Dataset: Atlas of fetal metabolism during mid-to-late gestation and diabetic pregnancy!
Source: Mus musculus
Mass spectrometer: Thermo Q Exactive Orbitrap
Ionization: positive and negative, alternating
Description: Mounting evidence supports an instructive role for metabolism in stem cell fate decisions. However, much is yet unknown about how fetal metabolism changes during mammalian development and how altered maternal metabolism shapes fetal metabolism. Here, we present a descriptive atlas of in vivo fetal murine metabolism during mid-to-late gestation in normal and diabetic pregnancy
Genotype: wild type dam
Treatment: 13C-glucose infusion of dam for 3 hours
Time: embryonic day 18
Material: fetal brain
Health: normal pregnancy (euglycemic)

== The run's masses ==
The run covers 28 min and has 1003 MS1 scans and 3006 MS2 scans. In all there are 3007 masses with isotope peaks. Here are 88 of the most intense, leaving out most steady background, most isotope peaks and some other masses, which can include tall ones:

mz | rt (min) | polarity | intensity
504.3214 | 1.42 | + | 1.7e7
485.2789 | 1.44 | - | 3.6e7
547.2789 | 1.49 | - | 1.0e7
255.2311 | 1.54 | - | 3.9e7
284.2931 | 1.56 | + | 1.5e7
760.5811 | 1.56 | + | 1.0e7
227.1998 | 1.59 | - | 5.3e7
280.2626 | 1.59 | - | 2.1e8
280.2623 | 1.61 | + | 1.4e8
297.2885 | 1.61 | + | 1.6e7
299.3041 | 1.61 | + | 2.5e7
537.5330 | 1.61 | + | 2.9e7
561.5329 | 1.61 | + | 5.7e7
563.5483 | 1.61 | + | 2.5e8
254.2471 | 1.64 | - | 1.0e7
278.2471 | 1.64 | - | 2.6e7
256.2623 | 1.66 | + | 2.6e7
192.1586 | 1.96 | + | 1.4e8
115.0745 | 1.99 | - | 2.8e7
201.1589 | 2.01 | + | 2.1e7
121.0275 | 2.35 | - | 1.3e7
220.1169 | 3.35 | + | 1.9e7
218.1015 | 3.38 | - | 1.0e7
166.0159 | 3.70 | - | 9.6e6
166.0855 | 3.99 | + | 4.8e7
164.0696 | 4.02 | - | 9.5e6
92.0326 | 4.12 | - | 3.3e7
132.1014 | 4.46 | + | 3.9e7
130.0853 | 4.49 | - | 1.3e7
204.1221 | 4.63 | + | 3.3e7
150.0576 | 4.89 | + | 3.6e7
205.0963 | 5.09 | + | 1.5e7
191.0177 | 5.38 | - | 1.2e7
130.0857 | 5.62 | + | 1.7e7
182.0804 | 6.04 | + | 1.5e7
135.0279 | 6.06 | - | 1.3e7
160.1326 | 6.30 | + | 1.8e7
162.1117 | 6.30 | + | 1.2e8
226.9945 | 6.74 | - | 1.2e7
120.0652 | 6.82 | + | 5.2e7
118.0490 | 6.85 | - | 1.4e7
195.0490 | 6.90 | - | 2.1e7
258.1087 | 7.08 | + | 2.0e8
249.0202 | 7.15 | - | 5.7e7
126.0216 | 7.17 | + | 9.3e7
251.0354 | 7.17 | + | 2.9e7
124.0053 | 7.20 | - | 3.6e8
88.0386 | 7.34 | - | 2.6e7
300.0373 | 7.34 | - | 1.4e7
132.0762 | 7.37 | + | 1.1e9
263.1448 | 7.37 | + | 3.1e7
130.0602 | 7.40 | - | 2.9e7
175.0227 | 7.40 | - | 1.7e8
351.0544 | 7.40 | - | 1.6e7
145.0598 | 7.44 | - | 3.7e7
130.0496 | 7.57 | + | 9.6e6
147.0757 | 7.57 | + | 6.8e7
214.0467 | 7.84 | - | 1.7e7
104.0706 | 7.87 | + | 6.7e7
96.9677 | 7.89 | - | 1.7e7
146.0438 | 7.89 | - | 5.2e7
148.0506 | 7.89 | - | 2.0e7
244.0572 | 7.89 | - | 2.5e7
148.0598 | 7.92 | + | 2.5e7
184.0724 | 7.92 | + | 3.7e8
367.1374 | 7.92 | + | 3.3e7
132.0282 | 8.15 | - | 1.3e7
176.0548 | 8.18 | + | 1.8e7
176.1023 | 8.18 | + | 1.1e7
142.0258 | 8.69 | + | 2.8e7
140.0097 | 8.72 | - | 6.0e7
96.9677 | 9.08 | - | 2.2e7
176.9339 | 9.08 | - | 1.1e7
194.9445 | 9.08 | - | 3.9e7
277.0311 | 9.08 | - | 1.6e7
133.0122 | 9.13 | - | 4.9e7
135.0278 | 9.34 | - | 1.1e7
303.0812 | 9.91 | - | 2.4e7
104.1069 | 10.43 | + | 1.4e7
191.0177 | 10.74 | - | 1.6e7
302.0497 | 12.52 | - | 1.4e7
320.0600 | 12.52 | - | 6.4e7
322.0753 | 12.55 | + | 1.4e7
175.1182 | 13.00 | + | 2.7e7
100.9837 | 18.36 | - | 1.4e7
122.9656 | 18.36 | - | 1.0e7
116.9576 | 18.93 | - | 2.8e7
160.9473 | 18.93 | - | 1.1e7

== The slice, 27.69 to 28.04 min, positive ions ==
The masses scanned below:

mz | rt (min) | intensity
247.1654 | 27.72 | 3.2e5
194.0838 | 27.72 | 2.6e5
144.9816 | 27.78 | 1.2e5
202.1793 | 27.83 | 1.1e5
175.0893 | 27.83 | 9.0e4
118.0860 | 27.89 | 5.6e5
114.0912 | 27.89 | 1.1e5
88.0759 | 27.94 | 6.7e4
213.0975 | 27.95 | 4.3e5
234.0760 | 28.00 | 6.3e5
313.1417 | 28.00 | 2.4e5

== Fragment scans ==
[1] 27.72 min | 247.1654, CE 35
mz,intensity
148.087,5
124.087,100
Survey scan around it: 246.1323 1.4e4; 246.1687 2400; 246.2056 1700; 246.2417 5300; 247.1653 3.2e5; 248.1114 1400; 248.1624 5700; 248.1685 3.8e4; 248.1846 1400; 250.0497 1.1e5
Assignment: Best ion formula, uncertain: C12H19N6+. (p = 0.74).
Peaks:
148.087 C8H10N3+ (C4H9N3 lost)
124.087 C6H10N3+

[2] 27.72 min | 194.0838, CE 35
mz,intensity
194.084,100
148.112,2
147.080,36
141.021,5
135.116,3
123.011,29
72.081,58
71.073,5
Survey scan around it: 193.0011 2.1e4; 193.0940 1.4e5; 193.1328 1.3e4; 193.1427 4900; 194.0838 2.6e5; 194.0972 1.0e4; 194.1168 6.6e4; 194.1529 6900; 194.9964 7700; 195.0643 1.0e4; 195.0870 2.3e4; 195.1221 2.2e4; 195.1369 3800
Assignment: Best ion formula, uncertain: C7H16NO3S+. (p = 0.77).
Peaks:
194.084 C7H16NO3S+ (precursor)
123.011 C3H7O3S+ (C4H9N lost)
72.081 C4H10N+

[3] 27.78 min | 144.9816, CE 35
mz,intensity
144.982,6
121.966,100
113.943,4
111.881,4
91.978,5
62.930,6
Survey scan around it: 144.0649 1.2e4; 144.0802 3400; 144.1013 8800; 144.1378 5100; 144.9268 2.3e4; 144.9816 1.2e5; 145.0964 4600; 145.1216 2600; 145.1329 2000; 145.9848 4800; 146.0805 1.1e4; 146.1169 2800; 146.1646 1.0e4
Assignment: Likely inorganic or metal-containing ion. (p = 0.80)

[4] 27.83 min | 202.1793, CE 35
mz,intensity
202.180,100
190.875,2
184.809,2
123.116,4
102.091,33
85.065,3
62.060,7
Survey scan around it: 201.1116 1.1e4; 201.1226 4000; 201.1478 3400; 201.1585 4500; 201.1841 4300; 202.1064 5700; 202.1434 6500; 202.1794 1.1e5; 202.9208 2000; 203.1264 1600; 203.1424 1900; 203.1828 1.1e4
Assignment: [M+H]+ of C11H23NO2, probably 4-Hydroxy-1-(2-hydroxyethyl)-2,2,6,6-tetramethylpiperidine, CC1(C)CC(O)CC(C)(C)N1CCO. (p = 0.78).
Peaks:
202.180 C11H24NO2+ (precursor)
123.116 C9H15+
102.091 C5H12NO+
85.065 C5H9O+
62.060 C2H8NO+
Ranked candidates for C11H23NO2 [M+H]+:
78% 4-Hydroxy-1-(2-hydroxyethyl)-2,2,6,6-tetramethylpiperidine, CC1(C)CC(O)CC(C)(C)N1CCO
4% 1-(2-hydroxyethyl)-2,2,5,6-tetramethylpiperidin-4-ol, CC1C(O)CC(C)(C)N(CCO)C1C
4% 1-(2-hydroxyethyl)-2,2,5,5-tetramethylpiperidin-4-ol, CC1(C)CN(CCO)C(C)(C)CC1O
14% something else

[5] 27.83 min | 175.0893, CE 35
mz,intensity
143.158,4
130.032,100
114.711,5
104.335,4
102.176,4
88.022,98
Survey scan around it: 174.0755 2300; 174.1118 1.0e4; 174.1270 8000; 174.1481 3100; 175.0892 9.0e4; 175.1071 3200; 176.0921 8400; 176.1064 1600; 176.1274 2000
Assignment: Best ion formula, uncertain: C7H15N2OS+. (p = 0.64).
Peaks:
130.032 C5H8NOS+ (C2H7N lost)
88.022 C3H6NS+ (C4H9NO lost)
Ranked candidates for C7H14N2OS [M+H]+:
35% N,N-dimethylmorpholine-4-carbothioamide, CN(C)C(=S)N1CCOCC1
65% something else

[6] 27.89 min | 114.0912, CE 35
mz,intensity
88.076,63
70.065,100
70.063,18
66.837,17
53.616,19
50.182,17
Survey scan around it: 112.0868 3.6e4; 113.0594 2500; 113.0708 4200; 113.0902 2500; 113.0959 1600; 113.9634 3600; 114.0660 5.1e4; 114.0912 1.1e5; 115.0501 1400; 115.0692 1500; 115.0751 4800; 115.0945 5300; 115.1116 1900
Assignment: Ion formula C6H12NO+; adduct and structure open. (p = 0.94).
Peaks:
88.076 C4H10NO+ (C2H2 lost)
70.065 C4H8N+ (C2H4O lost)
Ranked candidates for C6H13NO2 [M+H-H2O]+:
26% 4-(2-Hydroxyethyl)morpholine, OCCN1CCOCC1
74% something else

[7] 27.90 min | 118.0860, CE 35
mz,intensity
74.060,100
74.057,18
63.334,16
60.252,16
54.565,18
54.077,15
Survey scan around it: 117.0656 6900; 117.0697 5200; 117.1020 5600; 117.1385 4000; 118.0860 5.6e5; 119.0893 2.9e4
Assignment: Ion formula C5H12NO2+; adduct and structure open. (p = 0.91).
Peaks:
74.060 C3H8NO+ (C2H4O lost)

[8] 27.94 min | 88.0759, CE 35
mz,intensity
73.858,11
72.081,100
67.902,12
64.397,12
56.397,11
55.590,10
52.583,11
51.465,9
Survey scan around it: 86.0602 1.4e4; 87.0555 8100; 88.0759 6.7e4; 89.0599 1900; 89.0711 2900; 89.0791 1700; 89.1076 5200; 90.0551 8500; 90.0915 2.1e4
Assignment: Ion formula C4H10NO+; adduct and structure open. A better scan would help confirm this.

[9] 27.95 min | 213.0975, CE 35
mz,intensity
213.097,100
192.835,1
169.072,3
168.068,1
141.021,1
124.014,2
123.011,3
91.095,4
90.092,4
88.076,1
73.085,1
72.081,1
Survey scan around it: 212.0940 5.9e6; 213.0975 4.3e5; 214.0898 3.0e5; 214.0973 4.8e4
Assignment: Ion formula C7H18NO4S+; adduct and structure open. (p = 0.98) Likely class: Organic sulfonic acids and derivatives. What was isolated is the M+1 isotope of that ion.

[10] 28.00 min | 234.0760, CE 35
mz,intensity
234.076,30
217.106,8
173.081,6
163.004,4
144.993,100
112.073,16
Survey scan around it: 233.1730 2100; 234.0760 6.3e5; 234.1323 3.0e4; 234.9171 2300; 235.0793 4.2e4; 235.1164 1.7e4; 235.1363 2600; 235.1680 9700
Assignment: [M+Na]+ of C7H17NO4S; best candidate, uncertain: C[N+](C)(CCO)CCCS(=O)(=O)[O-]. (p = 0.59). Likely class: Organic sulfonic acids and derivatives.
Peaks:
234.076 C7H17NNaO4S+ (precursor)
163.004 C3H8NaO4S+ (C4H9N lost)
144.993 C3H6NaO3S+ (C4H11NO lost)
112.073 C4H11NNaO+
Ranked candidates for C7H17NO4S [M+Na]+:
59% C[N+](C)(CCO)CCCS(=O)(=O)[O-]
41% something else

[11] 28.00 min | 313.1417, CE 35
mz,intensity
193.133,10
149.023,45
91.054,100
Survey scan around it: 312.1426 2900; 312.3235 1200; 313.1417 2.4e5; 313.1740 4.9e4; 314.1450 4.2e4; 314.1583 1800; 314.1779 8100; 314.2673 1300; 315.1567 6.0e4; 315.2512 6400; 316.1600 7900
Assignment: [M+H]+ of C19H20O4; probably Benzyl butyl phthalate, CCCCOC(=O)c1ccccc1C(=O)OCc1ccccc1 or a near isomer. (p = 0.86).
Peaks:
149.023 C8H5O3+
91.054 C7H7+

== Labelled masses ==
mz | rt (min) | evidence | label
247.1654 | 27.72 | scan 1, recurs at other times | tentatively C12H19N6+ (perhaps background, or a peak's tail)
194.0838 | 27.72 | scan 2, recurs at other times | tentatively C7H16NO3S+ (perhaps background, or a peak's tail)
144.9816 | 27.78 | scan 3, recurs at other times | probably an inorganic or metal-containing ion (perhaps background, or a peak's tail)
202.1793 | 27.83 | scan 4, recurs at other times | likely 4-Hydroxy-1-(2-hydroxyethyl)-2,2,6,6-tetramethylpiperidine, C11H23NO2 [M+H]+, usually a lab contaminant (perhaps background, or a peak's tail)
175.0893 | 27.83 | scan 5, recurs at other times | tentatively C7H15N2OS+ (perhaps background, or a peak's tail)
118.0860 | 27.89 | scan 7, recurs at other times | C5H12NO2+ (perhaps background, or a peak's tail)
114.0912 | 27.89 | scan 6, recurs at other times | C6H12NO+ (perhaps background, or a peak's tail)
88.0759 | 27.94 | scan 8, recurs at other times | probably C4H10NO+ (perhaps background, or a peak's tail)
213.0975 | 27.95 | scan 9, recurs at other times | perhaps an isotope peak of C7H18NO4S+ (perhaps background, or a peak's tail)
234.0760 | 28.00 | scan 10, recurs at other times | tentatively C[N+](C)(CCO)CCCS(=O)(=O)[O-], C7H17NO4S [M+Na]+, usually a lab contaminant (perhaps background, or a peak's tail)
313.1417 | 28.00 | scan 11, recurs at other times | likely Benzyl butyl phthalate or an isomer, C19H20O4 [M+H]+, usually a lab contaminant (perhaps background, or a peak's tail)